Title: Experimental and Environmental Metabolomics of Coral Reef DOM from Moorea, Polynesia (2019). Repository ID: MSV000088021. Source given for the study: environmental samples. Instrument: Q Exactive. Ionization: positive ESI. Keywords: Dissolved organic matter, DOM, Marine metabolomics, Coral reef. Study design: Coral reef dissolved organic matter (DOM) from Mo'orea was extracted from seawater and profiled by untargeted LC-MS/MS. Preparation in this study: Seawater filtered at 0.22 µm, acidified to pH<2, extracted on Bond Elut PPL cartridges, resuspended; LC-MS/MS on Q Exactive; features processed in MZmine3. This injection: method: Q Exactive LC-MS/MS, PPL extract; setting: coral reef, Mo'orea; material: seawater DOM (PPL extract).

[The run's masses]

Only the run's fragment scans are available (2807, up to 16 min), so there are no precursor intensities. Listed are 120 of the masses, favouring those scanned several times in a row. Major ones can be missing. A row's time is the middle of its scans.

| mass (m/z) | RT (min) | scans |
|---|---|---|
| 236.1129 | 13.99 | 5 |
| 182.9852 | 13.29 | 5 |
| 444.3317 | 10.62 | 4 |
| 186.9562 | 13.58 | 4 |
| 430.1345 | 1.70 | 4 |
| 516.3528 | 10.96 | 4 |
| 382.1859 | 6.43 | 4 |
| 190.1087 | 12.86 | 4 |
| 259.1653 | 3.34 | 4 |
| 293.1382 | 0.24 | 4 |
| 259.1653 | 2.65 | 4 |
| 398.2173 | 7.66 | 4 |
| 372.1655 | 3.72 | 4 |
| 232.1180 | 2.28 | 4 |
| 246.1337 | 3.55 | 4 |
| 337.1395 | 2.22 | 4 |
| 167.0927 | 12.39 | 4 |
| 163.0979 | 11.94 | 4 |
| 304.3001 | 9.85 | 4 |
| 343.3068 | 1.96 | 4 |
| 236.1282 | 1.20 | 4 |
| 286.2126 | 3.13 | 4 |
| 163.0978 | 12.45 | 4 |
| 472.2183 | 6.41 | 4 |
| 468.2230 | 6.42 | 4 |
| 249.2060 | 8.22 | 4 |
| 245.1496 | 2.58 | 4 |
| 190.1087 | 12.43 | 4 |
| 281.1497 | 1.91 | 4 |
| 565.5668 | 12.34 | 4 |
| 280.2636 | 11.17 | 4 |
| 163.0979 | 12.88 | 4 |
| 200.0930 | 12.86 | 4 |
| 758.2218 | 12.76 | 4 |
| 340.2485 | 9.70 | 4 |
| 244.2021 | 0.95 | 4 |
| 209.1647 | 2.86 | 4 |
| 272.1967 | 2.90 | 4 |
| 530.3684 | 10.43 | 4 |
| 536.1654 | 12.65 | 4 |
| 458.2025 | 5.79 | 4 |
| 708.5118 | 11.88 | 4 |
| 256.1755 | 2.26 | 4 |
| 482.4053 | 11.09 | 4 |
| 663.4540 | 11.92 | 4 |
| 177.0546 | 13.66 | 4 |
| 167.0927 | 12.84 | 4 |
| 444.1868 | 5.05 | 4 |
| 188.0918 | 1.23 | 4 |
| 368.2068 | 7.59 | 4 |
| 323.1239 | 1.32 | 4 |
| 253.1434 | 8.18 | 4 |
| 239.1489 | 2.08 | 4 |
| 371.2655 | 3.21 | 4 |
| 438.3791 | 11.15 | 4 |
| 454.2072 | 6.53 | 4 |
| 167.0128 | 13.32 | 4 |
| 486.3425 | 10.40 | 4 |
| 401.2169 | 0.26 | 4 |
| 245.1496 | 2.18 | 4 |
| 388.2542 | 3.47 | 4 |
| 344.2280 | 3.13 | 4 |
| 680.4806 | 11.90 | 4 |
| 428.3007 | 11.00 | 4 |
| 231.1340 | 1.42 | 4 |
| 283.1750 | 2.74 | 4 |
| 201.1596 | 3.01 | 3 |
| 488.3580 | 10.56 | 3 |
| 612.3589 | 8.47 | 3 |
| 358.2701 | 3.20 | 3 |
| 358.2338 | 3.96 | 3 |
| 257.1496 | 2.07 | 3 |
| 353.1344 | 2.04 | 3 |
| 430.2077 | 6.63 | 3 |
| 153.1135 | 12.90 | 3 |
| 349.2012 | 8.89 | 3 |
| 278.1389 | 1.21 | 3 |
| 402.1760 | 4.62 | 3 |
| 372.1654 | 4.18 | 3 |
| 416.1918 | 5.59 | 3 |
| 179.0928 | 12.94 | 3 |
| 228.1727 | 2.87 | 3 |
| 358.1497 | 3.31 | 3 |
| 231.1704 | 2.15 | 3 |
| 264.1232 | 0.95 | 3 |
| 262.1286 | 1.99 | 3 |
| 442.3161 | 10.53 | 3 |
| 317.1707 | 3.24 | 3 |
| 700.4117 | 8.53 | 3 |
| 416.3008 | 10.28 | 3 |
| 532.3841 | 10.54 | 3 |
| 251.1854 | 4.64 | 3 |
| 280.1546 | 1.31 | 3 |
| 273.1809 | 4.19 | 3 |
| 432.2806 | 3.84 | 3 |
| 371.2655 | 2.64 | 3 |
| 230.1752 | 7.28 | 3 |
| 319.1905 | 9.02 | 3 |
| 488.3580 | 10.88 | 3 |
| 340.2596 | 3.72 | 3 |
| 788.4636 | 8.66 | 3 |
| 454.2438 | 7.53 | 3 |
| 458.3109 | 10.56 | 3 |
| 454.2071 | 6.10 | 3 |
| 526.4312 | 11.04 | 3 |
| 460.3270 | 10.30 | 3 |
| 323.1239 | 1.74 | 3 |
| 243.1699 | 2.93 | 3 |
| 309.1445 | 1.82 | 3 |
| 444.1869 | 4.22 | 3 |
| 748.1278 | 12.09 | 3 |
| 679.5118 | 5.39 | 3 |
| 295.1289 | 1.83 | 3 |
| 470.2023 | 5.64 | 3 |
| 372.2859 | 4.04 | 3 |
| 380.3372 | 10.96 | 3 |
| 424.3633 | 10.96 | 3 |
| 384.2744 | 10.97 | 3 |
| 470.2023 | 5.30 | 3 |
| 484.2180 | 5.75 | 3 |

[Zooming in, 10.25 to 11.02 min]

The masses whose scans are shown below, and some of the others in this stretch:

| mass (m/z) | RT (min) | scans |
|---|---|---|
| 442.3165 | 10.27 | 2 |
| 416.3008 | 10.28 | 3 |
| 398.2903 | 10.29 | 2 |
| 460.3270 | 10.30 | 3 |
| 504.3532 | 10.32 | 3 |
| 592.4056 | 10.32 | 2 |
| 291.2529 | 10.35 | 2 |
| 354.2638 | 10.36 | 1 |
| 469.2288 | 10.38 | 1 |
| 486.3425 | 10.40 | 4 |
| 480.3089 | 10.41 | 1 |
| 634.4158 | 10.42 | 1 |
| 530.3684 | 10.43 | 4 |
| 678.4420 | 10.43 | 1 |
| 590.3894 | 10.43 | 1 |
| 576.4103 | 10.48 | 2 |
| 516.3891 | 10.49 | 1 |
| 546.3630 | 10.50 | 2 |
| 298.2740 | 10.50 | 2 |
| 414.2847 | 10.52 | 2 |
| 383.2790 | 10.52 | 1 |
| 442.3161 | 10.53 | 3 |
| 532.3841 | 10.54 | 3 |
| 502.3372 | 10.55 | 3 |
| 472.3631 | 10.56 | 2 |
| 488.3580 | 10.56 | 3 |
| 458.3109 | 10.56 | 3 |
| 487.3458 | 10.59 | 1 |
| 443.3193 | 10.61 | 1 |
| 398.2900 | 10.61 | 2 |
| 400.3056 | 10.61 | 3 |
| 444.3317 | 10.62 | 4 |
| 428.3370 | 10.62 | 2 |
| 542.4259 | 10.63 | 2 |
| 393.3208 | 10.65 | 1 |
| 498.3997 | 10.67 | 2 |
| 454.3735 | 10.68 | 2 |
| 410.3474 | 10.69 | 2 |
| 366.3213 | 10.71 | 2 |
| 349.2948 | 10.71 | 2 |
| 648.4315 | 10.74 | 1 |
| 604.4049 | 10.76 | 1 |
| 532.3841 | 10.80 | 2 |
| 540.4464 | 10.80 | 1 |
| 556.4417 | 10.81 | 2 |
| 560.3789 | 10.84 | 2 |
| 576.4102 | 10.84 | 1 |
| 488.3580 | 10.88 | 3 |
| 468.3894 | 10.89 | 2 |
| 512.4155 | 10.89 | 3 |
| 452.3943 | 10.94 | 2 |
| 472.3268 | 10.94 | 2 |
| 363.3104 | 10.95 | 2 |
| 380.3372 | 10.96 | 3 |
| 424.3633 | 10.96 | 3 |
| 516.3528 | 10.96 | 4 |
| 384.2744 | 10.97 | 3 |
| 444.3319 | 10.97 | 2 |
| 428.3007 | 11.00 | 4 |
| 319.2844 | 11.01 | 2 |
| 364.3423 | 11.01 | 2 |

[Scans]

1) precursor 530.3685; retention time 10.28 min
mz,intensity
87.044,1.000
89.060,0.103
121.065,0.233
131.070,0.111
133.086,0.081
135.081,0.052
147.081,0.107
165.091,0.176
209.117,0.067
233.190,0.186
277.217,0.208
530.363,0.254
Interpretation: Ion C28H52NO8+, likely [M+NH4]+ of C28H48O8; structure open.
Peak assignments: 87.044 = C4H7O2+; 121.065 = C8H9O+; 131.070 = C6H11O3+; 135.081 = C9H11O+; 147.081 = C10H11O+; 165.091 = C10H13O2+; 209.117 = C12H17O3+; 233.190 = C16H25O+; 277.217 = C18H29O2+; 530.363 = C28H52NO8+ (precursor)

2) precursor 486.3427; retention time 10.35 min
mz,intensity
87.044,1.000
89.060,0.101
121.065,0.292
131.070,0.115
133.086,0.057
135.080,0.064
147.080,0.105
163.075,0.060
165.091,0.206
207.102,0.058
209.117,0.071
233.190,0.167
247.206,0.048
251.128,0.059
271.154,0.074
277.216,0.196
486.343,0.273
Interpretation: Ion C26H48NO7+, likely [M+NH4]+ of C26H44O7; structure open.
Peak assignments: 87.044 = C4H7O2+; 121.065 = C8H9O+; 131.070 = C6H11O3+; 135.080 = C9H11O+; 147.080 = C10H11O+; 163.075 = C10H11O2+; 165.091 = C10H13O2+; 207.102 = C12H15O3+; 209.117 = C12H17O3+; 233.190 = C16H25O+; 247.206 = C17H27O+; 251.128 = C14H19O4+; 271.154 = C14H23O5+; 277.216 = C18H29O2+; 486.343 = C26H48NO7+ (precursor)

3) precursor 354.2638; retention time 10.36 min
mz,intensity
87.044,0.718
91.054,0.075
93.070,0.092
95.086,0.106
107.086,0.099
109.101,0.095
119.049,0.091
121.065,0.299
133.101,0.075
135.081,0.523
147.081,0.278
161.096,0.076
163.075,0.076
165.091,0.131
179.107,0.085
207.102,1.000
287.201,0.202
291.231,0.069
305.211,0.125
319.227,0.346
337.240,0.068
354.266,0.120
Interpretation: Ion C20H36NO4+, likely [M+NH4]+ of C20H32O4; structure open.
Peak assignments: 87.044 = C4H7O2+; 91.054 = C7H7+; 93.070 = C7H9+; 95.086 = C7H11+; 107.086 = C8H11+; 109.101 = C8H13+; 119.049 = C8H7O+; 121.065 = C8H9O+; 133.101 = C10H13+; 135.081 = C9H11O+; 147.081 = C10H11O+; 161.096 = C11H13O+; 163.075 = C10H11O2+; 165.091 = C10H13O2+; 179.107 = C11H15O2+; 287.201 = C19H27O2+; 291.231 = C19H31O2+ (CH5NO2 lost); 305.211 = C19H29O3+; 319.227 = C20H31O3+ (H2O + NH3 lost); 354.266 = C20H36NO4+ (precursor)

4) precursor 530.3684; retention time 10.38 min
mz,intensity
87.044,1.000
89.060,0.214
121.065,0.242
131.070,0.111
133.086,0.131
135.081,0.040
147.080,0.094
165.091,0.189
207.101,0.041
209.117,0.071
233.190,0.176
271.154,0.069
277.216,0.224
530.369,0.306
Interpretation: Ion C28H52NO8+, likely [M+NH4]+ of C28H48O8; structure open.
Peak assignments: 87.044 = C4H7O2+; 121.065 = C8H9O+; 131.070 = C6H11O3+; 135.081 = C9H11O+; 147.080 = C10H11O+; 165.091 = C10H13O2+; 207.101 = C12H15O3+; 209.117 = C12H17O3+; 233.190 = C16H25O+; 271.154 = C14H23O5+; 277.216 = C18H29O2+; 530.369 = C28H52NO8+ (precursor)

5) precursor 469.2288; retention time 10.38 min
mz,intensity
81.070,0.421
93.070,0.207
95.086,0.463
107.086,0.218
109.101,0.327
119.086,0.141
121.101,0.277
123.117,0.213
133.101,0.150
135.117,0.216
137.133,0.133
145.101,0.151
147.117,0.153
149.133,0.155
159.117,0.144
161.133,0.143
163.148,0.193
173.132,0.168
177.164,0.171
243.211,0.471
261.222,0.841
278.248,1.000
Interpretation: Small ions: 173.132 C13H17+, 163.148 C12H19+, 161.133 C12H17+, 159.117 C12H15+, 149.133 C11H17+, 147.117 C11H15+, 145.101 C11H13+, 137.133 C10H17+, 135.117 C10H15+, 133.101 C10H13+, 123.117 C9H15+, 121.101 C9H13+, 119.086 C9H11+, 109.101 C8H13+, 107.086 C8H11+, 95.086 C7H11+, 93.070 C7H9+, 81.070 C6H9+. Ranked ion formulas (unconfirmed): C21H33N4O8+ 0.17. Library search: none.

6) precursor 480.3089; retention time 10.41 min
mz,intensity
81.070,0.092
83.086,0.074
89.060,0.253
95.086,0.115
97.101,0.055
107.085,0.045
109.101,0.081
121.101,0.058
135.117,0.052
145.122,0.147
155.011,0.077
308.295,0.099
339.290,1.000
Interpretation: LPE 18:1, C23H46NO7P, [M+H]+; lysophosphatidylethanolamine by its class-specific fragments. Double-bond position and branching are not determined.
Peak assignments: 81.070 = C6H9+; 83.086 = C6H11+; 89.060 = C4H9O2+; 95.086 = C7H11+; 97.101 = C7H13+; 107.085 = C8H11+; 109.101 = C8H13+; 121.101 = C9H13+; 135.117 = C10H15+; 145.122 = C8H17O2+; 155.011 = C3H8O5P+; 308.295 = C20H38NO+; 339.290 = C21H39O3+

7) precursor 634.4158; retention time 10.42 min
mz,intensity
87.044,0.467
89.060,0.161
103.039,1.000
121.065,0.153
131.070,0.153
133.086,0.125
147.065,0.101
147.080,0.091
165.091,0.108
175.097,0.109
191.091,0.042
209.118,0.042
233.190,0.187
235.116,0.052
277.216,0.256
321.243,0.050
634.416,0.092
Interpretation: Ion C32H60NO11+, likely [M+NH4]+ of C32H56O11; structure open. Class: Benzene and substituted derivatives.
Peak assignments: 87.044 = C4H7O2+; 89.060 = C4H9O2+; 103.039 = C4H7O3+; 121.065 = C8H9O+; 131.070 = C6H11O3+; 133.086 = C6H13O3+; 147.065 = C6H11O4+; 147.080 = C10H11O+; 165.091 = C10H13O2+; 175.097 = C8H15O4+; 191.091 = C8H15O5+; 209.118 = C12H17O3+; 233.190 = C16H25O+; 277.216 = C18H29O2+; 321.243 = C20H33O3+; 634.416 = C32H60NO11+ (precursor)
Structure candidates for C32H56O11 [M+NH4]+, most likely first: 0.09 CC(C)(C)CC(C)(C)c1ccc(OCCOCCOCCOCCOCCOCCOCCOCCOCC(=O)O)cc1 (in silico); 0.06 CCCCCCCCc1ccccc1OCCOCCOCCOCCOCCOCCOCCOCCOCC(=O)O; 0.03 CCCCCCCCc1ccc(OCCOCCOCCOCCOCCOCCOCCOCCOCC(=O)O)cc1; 0.82 none of these

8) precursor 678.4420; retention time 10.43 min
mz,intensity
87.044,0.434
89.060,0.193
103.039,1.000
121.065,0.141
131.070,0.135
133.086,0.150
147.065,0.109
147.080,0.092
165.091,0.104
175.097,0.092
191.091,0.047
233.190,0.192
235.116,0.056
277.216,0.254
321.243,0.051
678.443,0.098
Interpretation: Ion C34H64NO12+, likely [M+NH4]+ of C34H60O12; structure open.
Peak assignments: 87.044 = C4H7O2+; 89.060 = C4H9O2+; 103.039 = C4H7O3+; 121.065 = C8H9O+; 131.070 = C6H11O3+; 133.086 = C6H13O3+; 147.065 = C6H11O4+; 147.080 = C10H11O+; 165.091 = C10H13O2+; 175.097 = C8H15O4+; 191.091 = C8H15O5+; 233.190 = C16H25O+; 277.216 = C18H29O2+; 321.243 = C20H33O3+; 678.443 = C34H64NO12+ (precursor)
Structure candidates for C34H60O12 [M+NH4]+, most likely first: 0.13 CC(C)(C)CC(C)(C)c1ccc(OCCOCCOCCOCCOCCOCCOCCOCCOCCOCC(=O)O)cc1 (in silico); 0.09 CCCCCCCCc1ccc(OCCOCCOCCOCCOCCOCCOCCOCCOCCOCC(=O)O)cc1; 0.78 none of these

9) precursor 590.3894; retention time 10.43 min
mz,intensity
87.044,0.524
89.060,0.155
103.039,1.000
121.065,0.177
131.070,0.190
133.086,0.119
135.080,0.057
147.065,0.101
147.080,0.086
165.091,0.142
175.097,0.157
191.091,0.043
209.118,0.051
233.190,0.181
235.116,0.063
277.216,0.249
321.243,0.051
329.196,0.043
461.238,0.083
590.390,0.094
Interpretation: Ion C30H56NO10+, likely [M+NH4]+ of C30H52O10; structure open. Class: Benzene and substituted derivatives.
Peak assignments: 87.044 = C4H7O2+; 89.060 = C4H9O2+; 103.039 = C4H7O3+; 121.065 = C8H9O+; 131.070 = C6H11O3+; 133.086 = C6H13O3+; 135.080 = C9H11O+; 147.065 = C6H11O4+; 147.080 = C10H11O+; 165.091 = C10H13O2+; 175.097 = C8H15O4+; 191.091 = C8H15O5+; 209.118 = C12H17O3+; 233.190 = C16H25O+; 277.216 = C18H29O2+; 321.243 = C20H33O3+; 329.196 = C17H29O6+; 461.238 = C22H37O10+; 590.390 = C30H56NO10+ (precursor)
Structure candidates for C30H52O10 [M+NH4]+, most likely first: 0.18 CC(C)(C)CC(C)(C)c1ccc(OCCOCCOCCOCCOCCOCCOCCOCC(=O)O)cc1 (in silico); 0.07 CCCCCCCCc1ccc(OCCOCCOCCOCCOCCOCCOCCOCC(=O)O)cc1; 0.75 none of these

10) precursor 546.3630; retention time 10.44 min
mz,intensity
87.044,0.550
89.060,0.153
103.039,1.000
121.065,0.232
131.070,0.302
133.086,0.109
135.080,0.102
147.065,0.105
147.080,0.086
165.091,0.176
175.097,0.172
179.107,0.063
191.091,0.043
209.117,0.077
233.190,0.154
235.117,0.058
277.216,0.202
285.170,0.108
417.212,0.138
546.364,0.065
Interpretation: Ion C28H52NO9+, likely [M+NH4]+ of C28H48O9; structure open. Class: Benzene and substituted derivatives.
Peak assignments: 87.044 = C4H7O2+; 89.060 = C4H9O2+; 103.039 = C4H7O3+; 121.065 = C8H9O+; 131.070 = C6H11O3+; 133.086 = C6H13O3+; 135.080 = C9H11O+; 147.065 = C6H11O4+; 147.080 = C10H11O+; 165.091 = C10H13O2+; 175.097 = C8H15O4+; 179.107 = C11H15O2+; 191.091 = C8H15O5+; 209.117 = C12H17O3+; 233.190 = C16H25O+; 235.117 = C10H19O6+; 277.216 = C18H29O2+; 285.170 = C15H25O5+; 417.212 = C20H33O9+; 546.364 = C28H52NO9+ (precursor)
Structure candidates for C28H48O9 [M+NH4]+, most likely first: 0.22 CC(C)(C)CC(C)(C)c1ccc(OCCOCCOCCOCCOCCOCCOCC(=O)O)cc1 (in silico); 0.06 CCCCCCCCc1ccc(OCCOCCOCCOCCOCCOCCOCC(=O)O)cc1; 0.72 none of these

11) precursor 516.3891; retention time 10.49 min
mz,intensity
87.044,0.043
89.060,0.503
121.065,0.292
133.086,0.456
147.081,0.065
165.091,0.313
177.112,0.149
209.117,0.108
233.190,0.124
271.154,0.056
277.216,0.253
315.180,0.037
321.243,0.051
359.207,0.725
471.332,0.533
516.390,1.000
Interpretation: Ion C28H54NO7+, likely [M+NH4]+ of C28H50O7; structure open.
Peak assignments: 87.044 = C4H7O2+; 121.065 = C8H9O+; 147.081 = C10H11O+; 165.091 = C10H13O2+; 209.117 = C12H17O3+; 233.190 = C16H25O+; 271.154 = C14H23O5+; 277.216 = C18H29O2+; 315.180 = C16H27O6+; 359.207 = C18H31O7+; 471.332 = C26H47O7+ (C2H7N lost); 516.390 = C28H54NO7+ (precursor)

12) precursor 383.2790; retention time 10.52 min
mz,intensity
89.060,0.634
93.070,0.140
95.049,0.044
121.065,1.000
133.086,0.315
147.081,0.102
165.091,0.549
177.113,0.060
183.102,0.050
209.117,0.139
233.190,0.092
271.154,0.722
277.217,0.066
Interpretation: Composition C22H39O5+; not identified further. Class: Benzene and substituted derivatives. May be an in-source fragment.
Peak assignments: 93.070 = C7H9+; 95.049 = C6H7O+; 121.065 = C8H9O+; 147.081 = C10H11O+; 165.091 = C10H13O2+; 183.102 = C10H15O3+; 209.117 = C12H17O3+; 233.190 = C16H25O+; 271.154 = C14H23O5+; 277.217 = C18H29O2+

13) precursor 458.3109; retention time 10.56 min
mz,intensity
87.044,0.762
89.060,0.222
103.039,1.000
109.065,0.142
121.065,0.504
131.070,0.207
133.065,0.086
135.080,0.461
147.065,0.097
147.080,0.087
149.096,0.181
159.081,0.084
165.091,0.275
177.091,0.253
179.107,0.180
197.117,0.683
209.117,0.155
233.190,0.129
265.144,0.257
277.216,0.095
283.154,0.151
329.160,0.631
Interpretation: Ion C24H44NO7+, likely [M+NH4]+ of C24H40O7; structure open.
Peak assignments: 87.044 = C4H7O2+; 103.039 = C4H7O3+; 109.065 = C7H9O+; 121.065 = C8H9O+; 131.070 = C6H11O3+; 133.065 = C9H9O+; 135.080 = C9H11O+; 147.065 = C6H11O4+; 147.080 = C10H11O+; 149.096 = C10H13O+; 159.081 = C11H11O+; 165.091 = C10H13O2+; 177.091 = C11H13O2+; 179.107 = C11H15O2+; 197.117 = C11H17O3+; 209.117 = C12H17O3+; 233.190 = C16H25O+; 277.216 = C18H29O2+; 283.154 = C15H23O5+; 329.160 = C16H25O7+
Structure candidates for C24H40O7 [M+NH4]+, most likely first: 0.12 CC(C)(C)CC(C)(C)c1ccc(OCCOCCOCCOCCOCC(=O)O)cc1 (in silico); 0.10 CCCCCC(C)(C)c1ccc(OCCOCCOCCOCCOCC(=O)O)cc1; 0.78 none of these

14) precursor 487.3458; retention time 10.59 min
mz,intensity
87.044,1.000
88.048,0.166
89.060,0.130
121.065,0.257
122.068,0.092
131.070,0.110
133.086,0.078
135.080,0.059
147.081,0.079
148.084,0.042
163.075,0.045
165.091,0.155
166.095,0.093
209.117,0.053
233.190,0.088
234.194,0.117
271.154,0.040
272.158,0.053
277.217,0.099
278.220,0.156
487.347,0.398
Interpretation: Small ions: 135.080 C9H11O+, 133.086 C6H13O3+, 131.070 C6H11O3+, 121.065 C8H9O+, 89.060 C4H9O2+, 87.044 C4H7O2+. No formula scored well. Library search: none.

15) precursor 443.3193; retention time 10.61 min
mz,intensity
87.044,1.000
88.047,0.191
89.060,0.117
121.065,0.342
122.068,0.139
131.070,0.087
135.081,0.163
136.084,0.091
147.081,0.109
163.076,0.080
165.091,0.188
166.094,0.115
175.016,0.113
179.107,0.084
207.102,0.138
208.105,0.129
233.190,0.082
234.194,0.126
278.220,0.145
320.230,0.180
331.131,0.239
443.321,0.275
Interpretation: Ion formula probably C24H44NO6+. The selected precursor is its M+1 isotope peak.

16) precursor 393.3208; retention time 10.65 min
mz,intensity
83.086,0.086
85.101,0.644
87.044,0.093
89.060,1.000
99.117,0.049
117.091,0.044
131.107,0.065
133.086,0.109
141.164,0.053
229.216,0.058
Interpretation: Composition C21H45O6+; not identified further. Class: Organooxygen compounds.
Peak assignments: 83.086 = C6H11+; 85.101 = C6H13+; 87.044 = C4H7O2+; 99.117 = C7H15+; 117.091 = C6H13O2+; 131.107 = C7H15O2+; 141.164 = C10H21+; 229.216 = C14H29O2+

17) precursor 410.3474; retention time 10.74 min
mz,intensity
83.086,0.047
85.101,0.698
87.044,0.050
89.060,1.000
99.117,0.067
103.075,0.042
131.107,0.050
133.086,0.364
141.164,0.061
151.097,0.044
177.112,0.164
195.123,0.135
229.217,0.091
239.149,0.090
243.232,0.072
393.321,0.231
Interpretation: Ion C21H48NO6+, likely [M+NH4]+ of C21H44O6; structure open. Class: Organooxygen compounds.
Peak assignments: 83.086 = C6H11+; 85.101 = C6H13+; 87.044 = C4H7O2+; 99.117 = C7H15+; 103.075 = C5H11O2+; 131.107 = C7H15O2+; 141.164 = C10H21+; 151.097 = C6H15O4+; 195.123 = C8H19O5+; 239.149 = C10H23O6+; 393.321 = C21H45O6+ (NH3 lost)
Structure candidates for C21H44O6 [M+NH4]+, most likely first: 0.11 2-[2-[2-[2-(2-undecoxyethoxy)ethoxy]ethoxy]ethoxy]ethanol, CCCCCCCCCCCOCCOCCOCCOCCOCCO; 0.06 CCCCCCCCCCOCC(C)OCCOCCOCCOCCO (in silico); 0.05 CCCCCCCCCCOCCCOCCOCCOCCOCCO (in silico); 0.78 none of these

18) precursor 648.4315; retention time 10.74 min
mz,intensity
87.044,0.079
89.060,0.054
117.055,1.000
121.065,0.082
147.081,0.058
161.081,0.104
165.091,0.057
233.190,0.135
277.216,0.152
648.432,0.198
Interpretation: Ion C33H62NO11+, likely [M+NH4]+ of C33H58O11; structure open. Class: Benzene and substituted derivatives.
Peak assignments: 87.044 = C4H7O2+; 89.060 = C4H9O2+; 117.055 = C5H9O3+; 121.065 = C8H9O+; 147.081 = C10H11O+; 161.081 = C7H13O4+; 165.091 = C10H13O2+; 233.190 = C16H25O+; 277.216 = C18H29O2+; 648.432 = C33H62NO11+ (precursor)
Structure candidates for C33H58O11 [M+NH4]+, most likely first: 0.19 COC(=O)COCCOCCOCCOCCOCCOCCOCCOCCOc1ccc(C(C)(C)CC(C)(C)C)cc1 (in silico); 0.04 CCCCCCCCc1ccc(OCCOCCOCCOCCOCCOCCOCCOCCOCC(=O)OC)cc1; 0.77 none of these

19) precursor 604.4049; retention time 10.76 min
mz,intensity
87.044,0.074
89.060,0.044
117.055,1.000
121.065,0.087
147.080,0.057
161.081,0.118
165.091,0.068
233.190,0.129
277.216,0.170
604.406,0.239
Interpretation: Ion C31H58NO10+, likely [M+NH4]+ of C31H54O10; structure open. Class: Benzene and substituted derivatives.
Peak assignments: 87.044 = C4H7O2+; 89.060 = C4H9O2+; 117.055 = C5H9O3+; 121.065 = C8H9O+; 147.080 = C10H11O+; 161.081 = C7H13O4+; 165.091 = C10H13O2+; 233.190 = C16H25O+; 277.216 = C18H29O2+; 604.406 = C31H58NO10+ (precursor)
Structure candidates for C31H54O10 [M+NH4]+, most likely first: 0.17 COC(=O)COCCOCCOCCOCCOCCOCCOCCOc1ccc(C(C)(C)CC(C)(C)C)cc1 (in silico); 0.10 CCCCCCCCc1ccc(OCCOCCOCCOCCOCCOCCOCCOCC(=O)OC)cc1; 0.73 none of these

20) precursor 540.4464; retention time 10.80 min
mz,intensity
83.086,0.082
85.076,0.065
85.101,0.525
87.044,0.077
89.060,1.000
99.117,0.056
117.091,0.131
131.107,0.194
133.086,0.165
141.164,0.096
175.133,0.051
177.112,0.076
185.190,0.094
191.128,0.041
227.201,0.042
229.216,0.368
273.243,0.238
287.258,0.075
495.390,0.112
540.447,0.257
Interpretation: Ion C28H62NO8+, likely [M+NH4]+ of C28H58O8; structure open. Class: Organooxygen compounds.
Peak assignments: 83.086 = C6H11+; 85.101 = C6H13+; 87.044 = C4H7O2+; 99.117 = C7H15+; 117.091 = C6H13O2+; 131.107 = C7H15O2+; 141.164 = C10H21+; 175.133 = C9H19O3+; 185.190 = C12H25O+; 191.128 = C9H19O4+; 227.201 = C14H27O2+; 229.216 = C14H29O2+; 273.243 = C16H33O3+; 287.258 = C17H35O3+; 495.390 = C26H55O8+ (C2H7N lost); 540.447 = C28H62NO8+ (precursor)

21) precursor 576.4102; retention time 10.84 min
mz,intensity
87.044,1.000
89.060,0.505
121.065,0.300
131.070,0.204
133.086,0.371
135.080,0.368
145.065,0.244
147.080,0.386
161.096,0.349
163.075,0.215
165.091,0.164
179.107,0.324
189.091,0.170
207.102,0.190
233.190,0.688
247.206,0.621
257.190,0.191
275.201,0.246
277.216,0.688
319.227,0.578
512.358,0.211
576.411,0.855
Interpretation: Composition C30H58NO9+; not identified further. Class: Phenol ethers.
Peak assignments: 87.044 = C4H7O2+; 89.060 = C4H9O2+; 121.065 = C8H9O+; 131.070 = C6H11O3+; 133.086 = C6H13O3+; 135.080 = C9H11O+; 145.065 = C10H9O+; 147.080 = C10H11O+; 161.096 = C11H13O+; 163.075 = C10H11O2+; 165.091 = C10H13O2+; 179.107 = C11H15O2+; 189.091 = C12H13O2+; 207.102 = C12H15O3+; 233.190 = C16H25O+; 247.206 = C17H27O+; 257.190 = C18H25O+; 275.201 = C18H27O2+; 277.216 = C18H29O2+; 512.358 = C28H50NO7+; 576.411 = C30H58NO9+ (precursor)

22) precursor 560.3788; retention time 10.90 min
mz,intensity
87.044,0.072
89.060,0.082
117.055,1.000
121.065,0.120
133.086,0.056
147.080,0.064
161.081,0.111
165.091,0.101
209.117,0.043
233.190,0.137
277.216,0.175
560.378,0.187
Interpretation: Ion C29H54NO9+, likely [M+NH4]+ of C29H50O9; structure open. Class: Benzene and substituted derivatives.
Peak assignments: 87.044 = C4H7O2+; 89.060 = C4H9O2+; 117.055 = C5H9O3+; 121.065 = C8H9O+; 133.086 = C6H13O3+; 147.080 = C10H11O+; 161.081 = C7H13O4+; 165.091 = C10H13O2+; 209.117 = C12H17O3+; 233.190 = C16H25O+; 277.216 = C18H29O2+; 560.378 = C29H54NO9+ (precursor)
Structure candidates for C29H50O9 [M+NH4]+, most likely first: 0.22 COC(=O)COCCOCCOCCOCCOCCOCCOc1ccc(C(C)(C)CC(C)(C)C)cc1 (in silico); 0.04 CCCCCCCCc1ccc(OCCOCCOCCOCCOCCOCCOCC(=O)OC)cc1; 0.74 none of these

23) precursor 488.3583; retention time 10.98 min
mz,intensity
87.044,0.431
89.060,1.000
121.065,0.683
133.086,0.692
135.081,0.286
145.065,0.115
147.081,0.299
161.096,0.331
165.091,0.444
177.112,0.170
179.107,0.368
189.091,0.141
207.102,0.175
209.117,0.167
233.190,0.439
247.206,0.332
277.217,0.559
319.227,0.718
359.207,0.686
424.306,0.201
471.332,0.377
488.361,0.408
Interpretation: Composition C26H50NO7+; not identified further.
Peak assignments: 87.044 = C4H7O2+; 121.065 = C8H9O+; 135.081 = C9H11O+; 145.065 = C10H9O+; 147.081 = C10H11O+; 161.096 = C11H13O+; 165.091 = C10H13O2+; 179.107 = C11H15O2+; 189.091 = C12H13O2+; 207.102 = C12H15O3+; 209.117 = C12H17O3+; 233.190 = C16H25O+; 247.206 = C17H27O+; 359.207 = C18H31O7+; 424.306 = C24H42NO5+; 471.332 = C26H47O7+ (NH3 lost); 488.361 = C26H50NO7+ (precursor)

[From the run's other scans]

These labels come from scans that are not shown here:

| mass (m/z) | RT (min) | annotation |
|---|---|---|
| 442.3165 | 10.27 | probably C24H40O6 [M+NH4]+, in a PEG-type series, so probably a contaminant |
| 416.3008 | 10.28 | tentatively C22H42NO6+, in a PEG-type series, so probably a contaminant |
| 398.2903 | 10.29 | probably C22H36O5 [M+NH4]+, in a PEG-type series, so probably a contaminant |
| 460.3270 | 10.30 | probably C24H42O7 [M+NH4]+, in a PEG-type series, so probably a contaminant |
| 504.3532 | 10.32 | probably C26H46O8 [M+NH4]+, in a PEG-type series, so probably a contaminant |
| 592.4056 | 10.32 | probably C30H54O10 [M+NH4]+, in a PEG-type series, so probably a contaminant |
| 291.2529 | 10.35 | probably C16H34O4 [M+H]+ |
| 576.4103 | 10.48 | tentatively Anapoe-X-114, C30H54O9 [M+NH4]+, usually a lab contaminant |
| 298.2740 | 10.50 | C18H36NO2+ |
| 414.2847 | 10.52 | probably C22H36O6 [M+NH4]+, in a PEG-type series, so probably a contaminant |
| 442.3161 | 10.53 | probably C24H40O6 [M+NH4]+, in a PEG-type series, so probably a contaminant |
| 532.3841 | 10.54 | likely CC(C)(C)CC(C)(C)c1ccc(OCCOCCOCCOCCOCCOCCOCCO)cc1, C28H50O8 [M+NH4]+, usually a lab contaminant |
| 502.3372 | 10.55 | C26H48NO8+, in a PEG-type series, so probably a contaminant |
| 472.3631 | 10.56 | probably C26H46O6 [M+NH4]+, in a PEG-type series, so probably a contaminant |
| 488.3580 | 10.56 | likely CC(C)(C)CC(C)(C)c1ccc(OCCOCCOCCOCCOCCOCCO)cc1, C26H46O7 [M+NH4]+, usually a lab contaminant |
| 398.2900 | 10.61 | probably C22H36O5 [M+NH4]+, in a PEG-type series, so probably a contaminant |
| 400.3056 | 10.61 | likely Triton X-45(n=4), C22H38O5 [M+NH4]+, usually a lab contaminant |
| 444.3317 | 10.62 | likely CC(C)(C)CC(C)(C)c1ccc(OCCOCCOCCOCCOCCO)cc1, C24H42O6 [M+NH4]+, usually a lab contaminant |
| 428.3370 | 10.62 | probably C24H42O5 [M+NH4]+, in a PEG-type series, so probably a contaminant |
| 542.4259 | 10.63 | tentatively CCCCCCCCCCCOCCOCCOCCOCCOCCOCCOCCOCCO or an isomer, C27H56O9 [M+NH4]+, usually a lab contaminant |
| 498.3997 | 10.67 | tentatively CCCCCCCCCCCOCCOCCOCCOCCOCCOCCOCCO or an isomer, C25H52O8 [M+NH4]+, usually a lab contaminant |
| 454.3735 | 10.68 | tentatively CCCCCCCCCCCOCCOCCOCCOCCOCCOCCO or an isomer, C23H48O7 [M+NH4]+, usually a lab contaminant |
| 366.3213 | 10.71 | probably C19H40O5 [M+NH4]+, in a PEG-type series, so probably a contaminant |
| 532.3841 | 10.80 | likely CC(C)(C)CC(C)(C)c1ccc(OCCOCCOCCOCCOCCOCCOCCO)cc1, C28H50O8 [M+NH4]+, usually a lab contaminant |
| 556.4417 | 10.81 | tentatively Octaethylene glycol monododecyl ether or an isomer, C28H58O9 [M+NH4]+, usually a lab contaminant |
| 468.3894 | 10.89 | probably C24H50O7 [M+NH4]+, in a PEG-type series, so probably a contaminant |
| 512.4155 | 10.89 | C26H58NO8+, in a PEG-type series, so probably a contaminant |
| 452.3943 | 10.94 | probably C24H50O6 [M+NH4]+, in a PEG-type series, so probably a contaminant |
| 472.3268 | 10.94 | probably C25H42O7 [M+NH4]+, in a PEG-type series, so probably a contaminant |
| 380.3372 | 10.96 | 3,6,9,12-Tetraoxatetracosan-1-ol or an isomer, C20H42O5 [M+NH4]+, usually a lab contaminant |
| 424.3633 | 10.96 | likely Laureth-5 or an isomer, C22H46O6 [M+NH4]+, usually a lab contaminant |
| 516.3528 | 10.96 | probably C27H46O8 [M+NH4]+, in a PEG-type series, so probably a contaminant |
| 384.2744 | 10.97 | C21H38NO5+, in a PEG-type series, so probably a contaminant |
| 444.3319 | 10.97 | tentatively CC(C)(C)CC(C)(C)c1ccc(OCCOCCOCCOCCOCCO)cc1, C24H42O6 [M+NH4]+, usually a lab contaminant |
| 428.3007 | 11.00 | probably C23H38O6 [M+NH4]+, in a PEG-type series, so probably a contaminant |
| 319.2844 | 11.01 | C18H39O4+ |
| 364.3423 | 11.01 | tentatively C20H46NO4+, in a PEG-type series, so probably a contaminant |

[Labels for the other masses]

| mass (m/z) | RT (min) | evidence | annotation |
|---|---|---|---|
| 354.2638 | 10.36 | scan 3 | probably C20H32O4 [M+NH4]+, in a PEG-type series, so probably a contaminant |
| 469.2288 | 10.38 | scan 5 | unknown |
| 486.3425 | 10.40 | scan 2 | probably C26H44O7 [M+NH4]+, in a PEG-type series, so probably a contaminant |
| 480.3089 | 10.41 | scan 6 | LPE 18:1, C23H46NO7P [M+H]+ |
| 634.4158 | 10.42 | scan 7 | probably C32H56O11 [M+NH4]+, in a PEG-type series, so probably a contaminant |
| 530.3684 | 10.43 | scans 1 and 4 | probably C28H48O8 [M+NH4]+, in a PEG-type series, so probably a contaminant |
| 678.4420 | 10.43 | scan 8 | probably C34H60O12 [M+NH4]+, in a PEG-type series, so probably a contaminant |
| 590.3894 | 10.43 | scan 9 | probably C30H52O10 [M+NH4]+, in a PEG-type series, so probably a contaminant |
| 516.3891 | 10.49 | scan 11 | probably C28H50O7 [M+NH4]+, in a PEG-type series, so probably a contaminant |
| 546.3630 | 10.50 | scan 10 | probably C28H48O9 [M+NH4]+, in a PEG-type series, so probably a contaminant |
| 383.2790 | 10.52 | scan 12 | C22H39O5+ |
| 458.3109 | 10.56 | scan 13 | probably C24H40O7 [M+NH4]+, in a PEG-type series, so probably a contaminant |
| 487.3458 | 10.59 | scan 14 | unknown |
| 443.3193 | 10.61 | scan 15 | perhaps an isotope peak of C24H44NO6+ |
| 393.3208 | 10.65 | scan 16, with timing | probably [M+H]+ of the molecule that gives 410.3474 (C21H44O6), in a PEG-type series, so probably a contaminant |
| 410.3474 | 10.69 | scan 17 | probably C21H44O6 [M+NH4]+, in a PEG-type series, so probably a contaminant |
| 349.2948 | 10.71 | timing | probably [M+H]+ of the molecule that gives 366.3213 (C19H40O5), in a PEG-type series, so probably a contaminant |
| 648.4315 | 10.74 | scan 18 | probably C33H58O11 [M+NH4]+, in a PEG-type series, so probably a contaminant |
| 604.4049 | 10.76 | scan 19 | probably C31H54O10 [M+NH4]+, in a PEG-type series, so probably a contaminant |
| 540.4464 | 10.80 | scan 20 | probably C28H58O8 [M+NH4]+, in a PEG-type series, so probably a contaminant |
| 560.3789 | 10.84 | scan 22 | probably C29H50O9 [M+NH4]+, in a PEG-type series, so probably a contaminant |
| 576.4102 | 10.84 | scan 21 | C30H58NO9+, in a PEG-type series, so probably a contaminant |
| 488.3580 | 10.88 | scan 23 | C26H50NO7+, in a PEG-type series, so probably a contaminant |
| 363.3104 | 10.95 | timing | probably [M+H]+ of the molecule that gives 380.3372 (3,6,9,12-Tetraoxatetracosan-1-ol or an isomer), usually a lab contaminant |

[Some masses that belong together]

- At 10.69 min, 2 masses probably come from one molecule, C21H44O6, in a PEG-type series, so probably a contaminant: 410.3474 [M+NH4]+ and 393.3208 [M+H]+.
- At 10.71 min, 2 masses probably come from one molecule, C19H40O5, in a PEG-type series, so probably a contaminant: 366.3213 [M+NH4]+ and 349.2948 [M+H]+.
- At 10.96 min, 2 masses probably come from one molecule, 3,6,9,12-Tetraoxatetracosan-1-ol or an isomer (C20H42O5), usually a lab contaminant: 380.3372 [M+NH4]+ and 363.3104 [M+H]+.